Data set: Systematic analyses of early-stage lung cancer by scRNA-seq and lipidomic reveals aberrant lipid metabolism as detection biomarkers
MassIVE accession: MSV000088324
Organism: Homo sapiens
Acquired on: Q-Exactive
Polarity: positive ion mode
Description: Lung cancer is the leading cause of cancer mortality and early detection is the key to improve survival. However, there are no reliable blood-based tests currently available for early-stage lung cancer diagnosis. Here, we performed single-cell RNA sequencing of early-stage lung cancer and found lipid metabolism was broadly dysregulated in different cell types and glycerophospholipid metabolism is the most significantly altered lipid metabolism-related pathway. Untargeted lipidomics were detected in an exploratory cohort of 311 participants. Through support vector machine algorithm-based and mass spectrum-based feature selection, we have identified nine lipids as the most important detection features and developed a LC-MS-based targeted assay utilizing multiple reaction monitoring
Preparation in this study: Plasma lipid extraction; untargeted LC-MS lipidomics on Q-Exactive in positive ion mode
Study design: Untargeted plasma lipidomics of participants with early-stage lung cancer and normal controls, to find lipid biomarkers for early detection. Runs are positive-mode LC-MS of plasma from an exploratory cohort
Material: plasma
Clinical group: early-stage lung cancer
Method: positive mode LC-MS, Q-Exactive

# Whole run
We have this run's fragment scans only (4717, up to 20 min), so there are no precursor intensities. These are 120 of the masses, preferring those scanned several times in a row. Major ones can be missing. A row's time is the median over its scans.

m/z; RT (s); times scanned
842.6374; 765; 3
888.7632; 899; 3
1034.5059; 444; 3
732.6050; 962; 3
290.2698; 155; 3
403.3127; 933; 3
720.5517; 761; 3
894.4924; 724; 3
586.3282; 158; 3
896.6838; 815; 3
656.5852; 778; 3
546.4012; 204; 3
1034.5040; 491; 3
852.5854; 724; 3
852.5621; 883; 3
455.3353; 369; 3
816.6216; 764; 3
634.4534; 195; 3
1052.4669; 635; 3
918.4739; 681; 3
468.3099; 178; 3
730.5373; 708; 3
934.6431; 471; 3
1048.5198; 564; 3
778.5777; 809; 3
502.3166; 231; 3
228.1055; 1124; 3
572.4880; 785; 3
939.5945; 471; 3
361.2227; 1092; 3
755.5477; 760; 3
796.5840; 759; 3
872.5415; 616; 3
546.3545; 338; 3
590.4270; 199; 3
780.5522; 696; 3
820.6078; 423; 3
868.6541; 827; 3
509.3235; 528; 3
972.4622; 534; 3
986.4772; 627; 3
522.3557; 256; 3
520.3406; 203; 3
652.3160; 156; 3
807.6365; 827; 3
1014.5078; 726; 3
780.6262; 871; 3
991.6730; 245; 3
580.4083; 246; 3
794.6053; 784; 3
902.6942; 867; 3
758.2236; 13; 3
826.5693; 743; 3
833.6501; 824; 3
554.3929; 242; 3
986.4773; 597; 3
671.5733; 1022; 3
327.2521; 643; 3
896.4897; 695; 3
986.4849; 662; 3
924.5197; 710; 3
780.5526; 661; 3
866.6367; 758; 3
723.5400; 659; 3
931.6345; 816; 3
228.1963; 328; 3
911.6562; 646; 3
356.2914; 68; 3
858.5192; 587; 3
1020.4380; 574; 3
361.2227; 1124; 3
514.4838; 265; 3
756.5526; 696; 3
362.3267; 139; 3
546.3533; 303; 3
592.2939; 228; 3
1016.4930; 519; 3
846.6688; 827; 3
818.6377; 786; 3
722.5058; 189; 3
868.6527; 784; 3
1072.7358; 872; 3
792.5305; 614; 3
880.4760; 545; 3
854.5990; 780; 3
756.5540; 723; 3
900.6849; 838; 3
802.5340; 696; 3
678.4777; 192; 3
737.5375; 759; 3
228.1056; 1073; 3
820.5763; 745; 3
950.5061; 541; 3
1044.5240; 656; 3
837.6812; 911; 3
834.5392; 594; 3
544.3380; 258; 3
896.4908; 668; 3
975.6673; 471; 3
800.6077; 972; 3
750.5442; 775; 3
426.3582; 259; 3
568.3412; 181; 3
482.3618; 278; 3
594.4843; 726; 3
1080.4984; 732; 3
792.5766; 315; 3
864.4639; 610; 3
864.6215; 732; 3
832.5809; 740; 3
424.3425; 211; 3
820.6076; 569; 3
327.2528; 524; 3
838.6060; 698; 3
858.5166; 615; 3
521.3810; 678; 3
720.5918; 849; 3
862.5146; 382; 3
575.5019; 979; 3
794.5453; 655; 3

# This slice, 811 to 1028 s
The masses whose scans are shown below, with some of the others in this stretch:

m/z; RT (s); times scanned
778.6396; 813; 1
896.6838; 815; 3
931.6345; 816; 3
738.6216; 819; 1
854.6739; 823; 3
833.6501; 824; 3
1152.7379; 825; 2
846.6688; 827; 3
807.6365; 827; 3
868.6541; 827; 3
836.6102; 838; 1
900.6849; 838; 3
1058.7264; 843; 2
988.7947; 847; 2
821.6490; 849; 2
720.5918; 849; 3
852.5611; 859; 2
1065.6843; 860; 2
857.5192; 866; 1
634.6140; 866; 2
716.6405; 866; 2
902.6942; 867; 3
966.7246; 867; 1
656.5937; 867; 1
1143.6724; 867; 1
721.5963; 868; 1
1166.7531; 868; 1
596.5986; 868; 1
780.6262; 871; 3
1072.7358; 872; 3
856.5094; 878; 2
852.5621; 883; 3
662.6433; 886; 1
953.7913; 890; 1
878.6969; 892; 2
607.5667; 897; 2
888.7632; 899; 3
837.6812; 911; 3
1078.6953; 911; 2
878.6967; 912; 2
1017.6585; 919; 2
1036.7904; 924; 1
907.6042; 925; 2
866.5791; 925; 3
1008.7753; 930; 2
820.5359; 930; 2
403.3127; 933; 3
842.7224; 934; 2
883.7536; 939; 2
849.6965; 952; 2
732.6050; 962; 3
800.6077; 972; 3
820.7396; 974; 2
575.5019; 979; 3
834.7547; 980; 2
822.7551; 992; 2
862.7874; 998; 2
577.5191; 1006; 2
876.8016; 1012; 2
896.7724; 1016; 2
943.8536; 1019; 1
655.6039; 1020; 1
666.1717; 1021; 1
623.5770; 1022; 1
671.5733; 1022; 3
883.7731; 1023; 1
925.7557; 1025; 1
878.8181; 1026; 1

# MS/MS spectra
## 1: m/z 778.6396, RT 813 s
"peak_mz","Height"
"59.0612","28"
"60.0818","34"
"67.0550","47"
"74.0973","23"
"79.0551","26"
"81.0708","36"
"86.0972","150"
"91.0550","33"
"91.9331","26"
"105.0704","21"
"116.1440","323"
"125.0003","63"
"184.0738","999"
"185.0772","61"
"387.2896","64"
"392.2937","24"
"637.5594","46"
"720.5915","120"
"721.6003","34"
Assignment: Small ions: 116.1440 C7H18N+, 86.0972 C5H12N+.

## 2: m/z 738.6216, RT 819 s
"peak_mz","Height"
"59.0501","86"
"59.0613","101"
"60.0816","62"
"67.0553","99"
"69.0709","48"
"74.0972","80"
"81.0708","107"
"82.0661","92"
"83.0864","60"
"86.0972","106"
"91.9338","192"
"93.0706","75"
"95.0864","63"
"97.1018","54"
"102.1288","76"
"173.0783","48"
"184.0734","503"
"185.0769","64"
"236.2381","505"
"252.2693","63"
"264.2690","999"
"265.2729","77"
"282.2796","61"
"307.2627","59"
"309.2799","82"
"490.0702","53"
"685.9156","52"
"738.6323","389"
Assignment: Small ions: 102.1288 C6H16N+, 97.1018 C7H13+, 95.0864 C7H11+, 93.0706 C7H9+, 86.0972 C5H12N+, 83.0864 C6H11+, 82.0661 C5H8N+, 81.0708 C6H9+, 74.0972 C4H12N+, 67.0553 C5H7+, 60.0816 C3H10N+, 59.0613 C2H7N2+, 59.0501 C3H7O+.

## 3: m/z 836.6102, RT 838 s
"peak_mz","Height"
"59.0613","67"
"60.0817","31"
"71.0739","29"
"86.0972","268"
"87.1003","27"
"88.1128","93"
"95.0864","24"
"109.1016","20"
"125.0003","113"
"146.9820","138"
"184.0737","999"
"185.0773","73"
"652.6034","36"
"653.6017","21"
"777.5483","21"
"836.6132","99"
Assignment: Probably PC 40:6, C48H84NO8P, as [M+H]+. What was isolated is the M+2 isotope of that ion.

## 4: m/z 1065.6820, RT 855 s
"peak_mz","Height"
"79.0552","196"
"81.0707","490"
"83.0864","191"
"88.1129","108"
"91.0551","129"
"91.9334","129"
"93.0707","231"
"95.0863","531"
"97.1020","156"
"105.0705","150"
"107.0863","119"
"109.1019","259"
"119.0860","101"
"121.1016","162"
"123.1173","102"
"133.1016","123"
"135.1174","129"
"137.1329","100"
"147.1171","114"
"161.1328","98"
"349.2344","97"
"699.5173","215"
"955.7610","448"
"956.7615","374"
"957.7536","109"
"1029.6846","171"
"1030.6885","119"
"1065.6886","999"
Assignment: Small ions: 161.1328 C12H17+, 147.1171 C11H15+, 137.1329 C10H17+, 135.1174 C10H15+, 133.1016 C10H13+, 123.1173 C9H15+, 121.1016 C9H13+, 119.0860 C9H11+, 109.1019 C8H13+, 107.0863 C8H11+, 105.0705 C8H9+, 97.1020 C7H13+, 95.0863 C7H11+, 93.0707 C7H9+, 91.0551 C7H7+, 88.1129 C5H14N+, 83.0864 C6H11+, 81.0707 C6H9+, 79.0552 C6H7+.

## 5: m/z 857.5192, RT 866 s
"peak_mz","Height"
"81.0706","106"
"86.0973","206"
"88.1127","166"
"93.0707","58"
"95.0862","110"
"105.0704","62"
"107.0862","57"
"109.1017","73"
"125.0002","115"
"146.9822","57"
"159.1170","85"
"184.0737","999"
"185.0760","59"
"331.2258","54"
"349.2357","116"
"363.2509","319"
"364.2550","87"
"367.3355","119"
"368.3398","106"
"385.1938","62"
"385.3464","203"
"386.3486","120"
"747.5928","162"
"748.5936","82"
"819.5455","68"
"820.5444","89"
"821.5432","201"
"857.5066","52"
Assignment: Neutral losses: HCl to 821.5432. Small ions: 159.1170 C12H15+, 109.1017 C8H13+, 107.0862 C8H11+, 105.0704 C8H9+, 95.0862 C7H11+, 93.0707 C7H9+, 88.1127 C5H14N+, 86.0973 C5H12N+, 81.0706 C6H9+.

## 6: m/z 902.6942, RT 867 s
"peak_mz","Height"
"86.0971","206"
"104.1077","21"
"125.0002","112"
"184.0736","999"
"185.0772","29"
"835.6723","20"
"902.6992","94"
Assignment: Likely formula C54H96NO7P ([M+H]+, ion C54H97NO7P+).
Assigned peaks:
  902.6992 C54H97NO7P+ precursor
  184.0736 C5H15NO4P+
  125.0002 C2H6O4P+
  86.0971 C5H12N+

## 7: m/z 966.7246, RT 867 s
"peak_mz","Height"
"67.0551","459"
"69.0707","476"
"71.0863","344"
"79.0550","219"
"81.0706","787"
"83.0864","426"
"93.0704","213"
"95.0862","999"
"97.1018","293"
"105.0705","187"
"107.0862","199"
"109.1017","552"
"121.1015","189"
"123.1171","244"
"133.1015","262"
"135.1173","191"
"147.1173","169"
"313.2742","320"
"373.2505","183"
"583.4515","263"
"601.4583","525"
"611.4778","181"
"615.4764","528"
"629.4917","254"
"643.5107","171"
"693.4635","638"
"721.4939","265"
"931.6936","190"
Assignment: Neutral losses: H2O + NH3 to 931.6936. Small ions: 147.1173 C11H15+, 135.1173 C10H15+, 133.1015 C10H13+, 123.1171 C9H15+, 121.1015 C9H13+, 109.1017 C8H13+, 107.0862 C8H11+, 105.0705 C8H9+, 97.1018 C7H13+, 95.0862 C7H11+, 93.0704 C7H9+, 83.0864 C6H11+, 81.0706 C6H9+, 79.0550 C6H7+, 71.0863 C5H11+, 69.0707 C5H9+, 67.0551 C5H7+.

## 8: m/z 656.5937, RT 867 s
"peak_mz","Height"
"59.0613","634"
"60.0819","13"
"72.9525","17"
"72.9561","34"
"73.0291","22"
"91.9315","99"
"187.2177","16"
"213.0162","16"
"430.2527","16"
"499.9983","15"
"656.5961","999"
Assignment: Tentative composition C41H79NNaO3+. This ion alone may not settle the call.

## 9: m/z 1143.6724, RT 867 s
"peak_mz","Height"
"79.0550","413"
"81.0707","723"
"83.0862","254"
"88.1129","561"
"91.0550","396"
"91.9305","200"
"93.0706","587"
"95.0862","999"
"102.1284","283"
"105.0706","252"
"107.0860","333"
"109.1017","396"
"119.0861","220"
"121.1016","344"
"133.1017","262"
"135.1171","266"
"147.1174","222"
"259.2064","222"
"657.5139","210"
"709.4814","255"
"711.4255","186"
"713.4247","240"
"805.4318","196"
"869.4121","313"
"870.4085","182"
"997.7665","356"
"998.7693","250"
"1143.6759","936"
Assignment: Small ions: 147.1174 C11H15+, 135.1171 C10H15+, 133.1017 C10H13+, 121.1016 C9H13+, 119.0861 C9H11+, 109.1017 C8H13+, 107.0860 C8H11+, 105.0706 C8H9+, 102.1284 C6H16N+, 95.0862 C7H11+, 93.0706 C7H9+, 91.0550 C7H7+, 88.1129 C5H14N+, 83.0862 C6H11+, 81.0707 C6H9+, 79.0550 C6H7+.

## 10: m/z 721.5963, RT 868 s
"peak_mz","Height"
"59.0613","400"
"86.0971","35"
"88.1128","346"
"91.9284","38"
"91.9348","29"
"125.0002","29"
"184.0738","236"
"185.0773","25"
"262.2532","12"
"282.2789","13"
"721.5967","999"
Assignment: Small ions: 88.1128 C5H14N+, 86.0971 C5H12N+, 59.0613 C2H7N2+.

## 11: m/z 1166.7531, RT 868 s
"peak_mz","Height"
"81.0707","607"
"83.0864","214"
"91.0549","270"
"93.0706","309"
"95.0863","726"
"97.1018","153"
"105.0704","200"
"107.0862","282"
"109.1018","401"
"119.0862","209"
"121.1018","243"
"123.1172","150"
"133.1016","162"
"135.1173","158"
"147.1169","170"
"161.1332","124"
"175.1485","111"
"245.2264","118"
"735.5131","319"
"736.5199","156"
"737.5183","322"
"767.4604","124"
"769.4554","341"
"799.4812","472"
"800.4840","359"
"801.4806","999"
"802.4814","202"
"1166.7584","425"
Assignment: Small ions: 161.1332 C12H17+, 147.1169 C11H15+, 135.1173 C10H15+, 133.1016 C10H13+, 123.1172 C9H15+, 121.1018 C9H13+, 119.0862 C9H11+, 109.1018 C8H13+, 107.0862 C8H11+, 105.0704 C8H9+, 97.1018 C7H13+, 95.0863 C7H11+, 93.0706 C7H9+, 91.0549 C7H7+, 83.0864 C6H11+, 81.0707 C6H9+.

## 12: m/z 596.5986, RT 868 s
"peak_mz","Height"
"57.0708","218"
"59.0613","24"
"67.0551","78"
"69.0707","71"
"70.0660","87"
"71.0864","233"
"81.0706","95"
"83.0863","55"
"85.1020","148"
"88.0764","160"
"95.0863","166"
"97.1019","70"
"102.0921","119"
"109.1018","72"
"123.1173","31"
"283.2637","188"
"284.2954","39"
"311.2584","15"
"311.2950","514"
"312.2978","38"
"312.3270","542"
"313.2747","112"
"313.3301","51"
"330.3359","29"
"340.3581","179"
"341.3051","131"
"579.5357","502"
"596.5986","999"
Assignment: Ion formula C38H78NO3+; adduct and structure open. A better scan would help confirm this.
Assigned peaks:
  596.5986 C38H78NO3+ precursor
  341.3051 C21H41O3+
  340.3581 C22H46NO+
  313.2747 C19H37O3+
  312.3270 C20H42NO+
  311.2950 C20H39O2+
  284.2954 C18H38NO+
  283.2637 C18H35O2+
  123.1173 C9H15+
  109.1018 C8H13+
  97.1019 C7H13+
  95.0863 C7H11+
  85.1020 C6H13+
  83.0863 C6H11+
  81.0706 C6H9+
  71.0864 C5H11+
  69.0707 C5H9+
  67.0551 C5H7+
  57.0708 C4H9+

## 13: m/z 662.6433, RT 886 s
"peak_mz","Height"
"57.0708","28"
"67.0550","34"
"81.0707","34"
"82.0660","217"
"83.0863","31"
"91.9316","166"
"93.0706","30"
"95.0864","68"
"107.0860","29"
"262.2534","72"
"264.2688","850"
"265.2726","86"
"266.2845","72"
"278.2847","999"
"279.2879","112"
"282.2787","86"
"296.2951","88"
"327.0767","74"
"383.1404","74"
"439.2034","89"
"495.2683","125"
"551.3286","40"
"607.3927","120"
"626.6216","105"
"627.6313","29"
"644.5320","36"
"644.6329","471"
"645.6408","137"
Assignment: ceramide; Cer 43:2;O2; C43H83NO3; [M+H]+.
Assigned peaks:
  296.2951 C19H38NO+
  278.2847 C19H36N+
  266.2845 C18H36N+
  264.2688 C18H34N+
  262.2534 C18H32N+
  95.0864 C7H11+
  82.0660 C5H8N+

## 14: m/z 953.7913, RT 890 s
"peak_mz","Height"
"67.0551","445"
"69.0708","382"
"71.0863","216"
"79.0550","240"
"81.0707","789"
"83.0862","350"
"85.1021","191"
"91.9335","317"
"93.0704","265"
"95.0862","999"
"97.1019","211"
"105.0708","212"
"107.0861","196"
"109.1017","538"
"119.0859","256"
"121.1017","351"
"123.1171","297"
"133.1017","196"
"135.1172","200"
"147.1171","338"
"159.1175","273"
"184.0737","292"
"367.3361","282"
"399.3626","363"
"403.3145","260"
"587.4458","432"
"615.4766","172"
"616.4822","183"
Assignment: Ion formula C59H105N2O7+; adduct and structure open. This ion alone may not settle the call.
Assigned peaks:
  616.4822 C37H64N2O5+•
  615.4766 C37H63N2O5+
  587.4458 C35H59N2O5+
  403.3145 C28H39N2+
  159.1175 C12H15+
  147.1171 C11H15+
  135.1172 C10H15+
  133.1017 C10H13+
  123.1171 C9H15+
  121.1017 C9H13+
  119.0859 C9H11+
  109.1017 C8H13+
  107.0861 C8H11+
  105.0708 C8H9+
  97.1019 C7H13+
  95.0862 C7H11+
  93.0704 C7H9+
  85.1021 C6H13+
  83.0862 C6H11+
  81.0707 C6H9+
  79.0550 C6H7+
  71.0863 C5H11+
  69.0708 C5H9+
  67.0551 C5H7+

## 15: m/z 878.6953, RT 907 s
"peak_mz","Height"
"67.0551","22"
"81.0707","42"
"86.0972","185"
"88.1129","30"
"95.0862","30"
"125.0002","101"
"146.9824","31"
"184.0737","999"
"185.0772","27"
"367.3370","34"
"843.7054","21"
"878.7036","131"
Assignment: Lipid PC O-44:5 (C52H96NO7P, [M+H]+); chains and positions are not fixed.
Assigned peaks:
  878.7036 C52H97NO7P+ precursor
  184.0737 C5H15NO4P+
  125.0002 C2H6O4P+
  86.0972 C5H12N+
  81.0707 C6H9+

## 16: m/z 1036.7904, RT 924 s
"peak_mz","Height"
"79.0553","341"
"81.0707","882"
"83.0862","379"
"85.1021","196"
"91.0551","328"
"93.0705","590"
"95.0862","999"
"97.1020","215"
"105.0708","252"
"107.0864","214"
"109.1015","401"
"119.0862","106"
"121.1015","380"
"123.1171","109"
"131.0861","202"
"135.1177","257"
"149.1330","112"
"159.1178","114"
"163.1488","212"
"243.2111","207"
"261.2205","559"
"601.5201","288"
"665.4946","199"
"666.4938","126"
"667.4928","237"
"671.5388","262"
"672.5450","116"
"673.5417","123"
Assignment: Small ions: 163.1488 C12H19+, 159.1178 C12H15+, 149.1330 C11H17+, 135.1177 C10H15+, 131.0861 C10H11+, 123.1171 C9H15+, 121.1015 C9H13+, 119.0862 C9H11+, 109.1015 C8H13+, 107.0864 C8H11+, 105.0708 C8H9+, 97.1020 C7H13+, 95.0862 C7H11+, 93.0705 C7H9+, 91.0551 C7H7+, 85.1021 C6H13+, 83.0862 C6H11+, 81.0707 C6H9+, 79.0553 C6H7+.

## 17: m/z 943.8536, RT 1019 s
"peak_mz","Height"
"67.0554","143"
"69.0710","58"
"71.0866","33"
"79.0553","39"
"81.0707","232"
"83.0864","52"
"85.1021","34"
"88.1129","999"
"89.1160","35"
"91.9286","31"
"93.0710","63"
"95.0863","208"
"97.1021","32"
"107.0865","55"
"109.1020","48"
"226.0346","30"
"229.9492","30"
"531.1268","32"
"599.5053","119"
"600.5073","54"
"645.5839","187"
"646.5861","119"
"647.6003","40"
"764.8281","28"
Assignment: Tentative composition C60H112NO6+. What was isolated is the M+1 isotope of that ion.

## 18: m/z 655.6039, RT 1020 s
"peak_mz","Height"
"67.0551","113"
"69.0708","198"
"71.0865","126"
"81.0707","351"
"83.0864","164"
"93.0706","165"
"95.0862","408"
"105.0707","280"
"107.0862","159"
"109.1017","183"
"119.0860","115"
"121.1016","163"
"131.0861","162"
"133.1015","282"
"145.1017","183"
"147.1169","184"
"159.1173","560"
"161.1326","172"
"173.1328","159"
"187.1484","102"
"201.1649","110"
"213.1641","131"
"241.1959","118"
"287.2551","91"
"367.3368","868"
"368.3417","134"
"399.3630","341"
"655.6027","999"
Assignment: Likely formula C44H78O3 ([M+H]+, ion C44H79O3+). Likely class: Steroids and steroid derivatives.
Assigned peaks:
  655.6027 C44H79O3+ precursor
  399.3630 C28H47O+
  367.3368 C27H43+
  241.1959 C18H25+
  213.1641 C16H21+
  201.1649 C15H21+
  187.1484 C14H19+
  173.1328 C13H17+
  161.1326 C12H17+
  159.1173 C12H15+
  147.1169 C11H15+
  145.1017 C11H13+
  133.1015 C10H13+
  131.0861 C10H11+
  121.1016 C9H13+
  119.0860 C9H11+
  109.1017 C8H13+
  107.0862 C8H11+
  105.0707 C8H9+
  95.0862 C7H11+
  93.0706 C7H9+
  83.0864 C6H11+
  81.0707 C6H9+
  71.0865 C5H11+
  69.0708 C5H9+
  67.0551 C5H7+

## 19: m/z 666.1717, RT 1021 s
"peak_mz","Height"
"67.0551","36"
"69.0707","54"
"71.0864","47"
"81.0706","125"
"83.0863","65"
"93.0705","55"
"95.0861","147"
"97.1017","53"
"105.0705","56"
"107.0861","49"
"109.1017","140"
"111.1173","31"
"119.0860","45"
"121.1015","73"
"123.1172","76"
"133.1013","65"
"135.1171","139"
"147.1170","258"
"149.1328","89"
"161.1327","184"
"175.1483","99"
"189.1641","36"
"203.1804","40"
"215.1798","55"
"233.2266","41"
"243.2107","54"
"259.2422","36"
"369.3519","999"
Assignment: Small ions: 161.1327 C12H17+, 149.1328 C11H17+, 147.1170 C11H15+, 135.1171 C10H15+, 133.1013 C10H13+, 123.1172 C9H15+, 121.1015 C9H13+, 109.1017 C8H13+, 105.0705 C8H9+, 97.1017 C7H13+, 95.0861 C7H11+, 93.0705 C7H9+, 83.0863 C6H11+, 81.0706 C6H9+, 69.0707 C5H9+.

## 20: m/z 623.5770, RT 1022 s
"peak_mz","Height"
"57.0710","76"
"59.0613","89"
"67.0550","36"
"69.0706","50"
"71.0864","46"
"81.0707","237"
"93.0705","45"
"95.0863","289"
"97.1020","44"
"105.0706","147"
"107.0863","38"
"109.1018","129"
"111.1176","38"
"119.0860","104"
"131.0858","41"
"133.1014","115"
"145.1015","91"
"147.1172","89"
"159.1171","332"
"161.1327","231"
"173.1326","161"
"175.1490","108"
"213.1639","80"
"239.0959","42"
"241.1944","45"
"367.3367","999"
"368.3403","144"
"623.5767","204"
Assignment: Tentative composition C43H75O2+. Likely class: Steroids and steroid derivatives.
Possible structures (probability):
  CCCCCCCCCCCCCCCC(=O)OC1CCC2(C)C(=CC=C3C2CCC2(C)C3CCC2C(C)CCCC(C)C)C1 as [M+H]+ 17%
  CCCCCCCCCCCCCCCC(=O)OC1CCC2(C)C3CCC4(C)C(C(C)CCCC(C)C)CCC4C3CC3OC32C1 as [M+H-H2O]+ 4%
  not listed 79%
Assigned peaks:
  623.5767 C43H75O2+ precursor
  367.3367 C27H43+
  213.1639 C16H21+
  175.1490 C13H19+
  173.1326 C13H17+
  161.1327 C12H17+
  159.1171 C12H15+
  147.1172 C11H15+
  145.1015 C11H13+
  133.1014 C10H13+
  131.0858 C10H11+
  119.0860 C9H11+
  109.1018 C8H13+
  105.0706 C8H9+
  97.1020 C7H13+
  95.0863 C7H11+
  93.0705 C7H9+
  81.0707 C6H9+
  71.0864 C5H11+
  69.0706 C5H9+
  57.0710 C4H9+

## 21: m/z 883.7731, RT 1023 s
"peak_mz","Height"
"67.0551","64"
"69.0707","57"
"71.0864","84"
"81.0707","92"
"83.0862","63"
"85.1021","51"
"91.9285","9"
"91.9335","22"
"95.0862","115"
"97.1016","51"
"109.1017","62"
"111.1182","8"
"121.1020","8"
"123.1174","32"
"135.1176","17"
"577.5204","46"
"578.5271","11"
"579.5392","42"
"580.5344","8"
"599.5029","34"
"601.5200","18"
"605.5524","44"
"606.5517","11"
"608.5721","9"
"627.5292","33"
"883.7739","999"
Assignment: Likely formula C55H104O6 ([M+Na]+, ion C55H104NaO6+). Likely class: Glycerolipids.
Assigned peaks:
  883.7739 C55H104NaO6+ precursor
  599.5029 C37H68NaO4+
  135.1176 C10H15+
  123.1174 C9H15+
  121.1020 C9H13+
  111.1182 C8H15+
  109.1017 C8H13+
  97.1016 C7H13+
  95.0862 C7H11+
  85.1021 C6H13+
  83.0862 C6H11+
  81.0707 C6H9+
  71.0864 C5H11+
  69.0707 C5H9+
  67.0551 C5H7+

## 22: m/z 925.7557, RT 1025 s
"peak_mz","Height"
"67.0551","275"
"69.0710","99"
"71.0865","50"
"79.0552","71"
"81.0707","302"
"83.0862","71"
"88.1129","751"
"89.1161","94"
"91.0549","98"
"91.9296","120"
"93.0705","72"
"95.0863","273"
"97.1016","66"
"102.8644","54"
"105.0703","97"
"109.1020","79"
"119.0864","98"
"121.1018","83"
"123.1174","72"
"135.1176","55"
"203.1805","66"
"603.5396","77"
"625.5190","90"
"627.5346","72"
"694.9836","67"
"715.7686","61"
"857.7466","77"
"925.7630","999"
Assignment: Small ions: 135.1176 C10H15+, 123.1174 C9H15+, 121.1018 C9H13+, 119.0864 C9H11+, 109.1020 C8H13+, 105.0703 C8H9+, 97.1016 C7H13+, 95.0863 C7H11+, 93.0705 C7H9+, 91.0549 C7H7+, 88.1129 C5H14N+, 83.0862 C6H11+, 81.0707 C6H9+, 79.0552 C6H7+, 71.0865 C5H11+, 69.0710 C5H9+, 67.0551 C5H7+.

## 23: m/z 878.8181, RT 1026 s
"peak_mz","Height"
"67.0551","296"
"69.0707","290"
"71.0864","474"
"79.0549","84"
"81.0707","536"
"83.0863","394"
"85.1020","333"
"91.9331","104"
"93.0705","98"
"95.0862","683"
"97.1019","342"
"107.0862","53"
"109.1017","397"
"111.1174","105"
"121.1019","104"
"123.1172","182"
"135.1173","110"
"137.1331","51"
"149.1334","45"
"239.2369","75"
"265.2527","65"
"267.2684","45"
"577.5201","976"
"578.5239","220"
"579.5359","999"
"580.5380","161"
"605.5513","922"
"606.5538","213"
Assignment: Appears at about the same time as scan 21, and together they fit one molecule, C55H104O6, as [M+Na]+ there and [M+NH4]+ here. triacylglycerol; TG 52:1; C55H104O6; [M+NH4]+.
Assigned peaks:
  605.5513 C39H73O4+
  579.5359 C37H71O4+
  577.5201 C37H69O4+
  267.2684 C18H35O+
  265.2527 C18H33O+
  239.2369 C16H31O+
  149.1334 C11H17+
  137.1331 C10H17+
  135.1173 C10H15+
  123.1172 C9H15+
  121.1019 C9H13+
  111.1174 C8H15+
  109.1017 C8H13+
  107.0862 C8H11+
  97.1019 C7H13+
  95.0862 C7H11+
  93.0705 C7H9+
  85.1020 C6H13+
  83.0863 C6H11+
  81.0707 C6H9+
  79.0549 C6H7+
  71.0864 C5H11+
  69.0707 C5H9+
  67.0551 C5H7+

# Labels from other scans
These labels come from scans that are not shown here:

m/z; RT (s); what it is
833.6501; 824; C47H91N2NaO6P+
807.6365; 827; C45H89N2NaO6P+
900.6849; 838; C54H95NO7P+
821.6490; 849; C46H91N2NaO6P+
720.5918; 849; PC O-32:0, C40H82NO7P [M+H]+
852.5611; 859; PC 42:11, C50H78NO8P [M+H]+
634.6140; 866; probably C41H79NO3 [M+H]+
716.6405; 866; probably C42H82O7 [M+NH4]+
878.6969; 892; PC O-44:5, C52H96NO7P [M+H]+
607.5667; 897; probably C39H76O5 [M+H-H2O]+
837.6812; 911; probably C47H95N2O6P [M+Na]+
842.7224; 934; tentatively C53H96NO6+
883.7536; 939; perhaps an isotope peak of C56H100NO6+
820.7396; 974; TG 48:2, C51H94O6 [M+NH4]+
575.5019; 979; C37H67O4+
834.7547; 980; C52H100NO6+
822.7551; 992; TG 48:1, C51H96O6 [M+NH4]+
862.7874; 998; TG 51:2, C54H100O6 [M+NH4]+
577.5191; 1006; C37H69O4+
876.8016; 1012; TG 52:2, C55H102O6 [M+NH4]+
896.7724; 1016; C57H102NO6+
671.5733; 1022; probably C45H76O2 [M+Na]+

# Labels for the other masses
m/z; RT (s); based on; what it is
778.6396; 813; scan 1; unlabelled
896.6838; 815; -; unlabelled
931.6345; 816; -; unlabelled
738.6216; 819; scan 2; unlabelled
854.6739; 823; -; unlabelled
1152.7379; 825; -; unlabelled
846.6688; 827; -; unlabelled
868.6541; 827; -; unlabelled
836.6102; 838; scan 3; perhaps an isotope peak of C48H85NO8P+
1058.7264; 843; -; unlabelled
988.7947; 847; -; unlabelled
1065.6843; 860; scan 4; unlabelled
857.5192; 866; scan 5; unlabelled
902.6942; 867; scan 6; probably C54H96NO7P [M+H]+
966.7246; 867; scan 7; unlabelled
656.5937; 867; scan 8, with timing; probably [M+Na]+ of the molecule that gives 634.6140 (C41H79NO3)
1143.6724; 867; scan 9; unlabelled
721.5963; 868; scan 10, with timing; probably [M+Na]+ of the molecule that gives 716.6405 (C42H82O7)
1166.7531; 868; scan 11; unlabelled
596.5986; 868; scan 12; probably C38H78NO3+
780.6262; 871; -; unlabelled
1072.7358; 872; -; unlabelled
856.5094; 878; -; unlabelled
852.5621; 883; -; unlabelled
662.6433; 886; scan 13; Cer 43:2;O2, C43H83NO3 [M+H]+
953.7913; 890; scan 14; probably C59H105N2O7+
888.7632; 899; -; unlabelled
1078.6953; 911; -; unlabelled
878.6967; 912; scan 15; PC O-44:5, C52H96NO7P [M+H]+
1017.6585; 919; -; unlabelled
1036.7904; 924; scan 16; unlabelled
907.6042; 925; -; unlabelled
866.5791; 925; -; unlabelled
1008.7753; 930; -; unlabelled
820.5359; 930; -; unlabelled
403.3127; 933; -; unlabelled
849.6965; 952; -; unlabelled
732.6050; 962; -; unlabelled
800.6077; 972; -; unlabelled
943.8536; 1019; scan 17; perhaps an isotope peak of C60H112NO6+
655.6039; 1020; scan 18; probably C44H78O3 [M+H]+
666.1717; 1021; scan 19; unlabelled
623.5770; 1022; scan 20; tentatively C43H75O2+
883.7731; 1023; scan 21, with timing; probably [M+Na]+ of the molecule that gives 878.8181 (TG 52:1)
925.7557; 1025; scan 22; unlabelled
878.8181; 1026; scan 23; TG 52:1, C55H104O6 [M+NH4]+

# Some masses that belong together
- At 866 s, 2 masses probably come from one molecule, C41H79NO3: 634.6140 [M+H]+ and 656.5937 [M+Na]+.
- At 866 s, 2 masses probably come from one molecule, C42H82O7: 716.6405 [M+NH4]+ and 721.5963 [M+Na]+.
- At 1026 s, 2 masses probably come from one molecule, TG 52:1 (C55H104O6): 878.8181 [M+NH4]+ and 883.7731 [M+Na]+.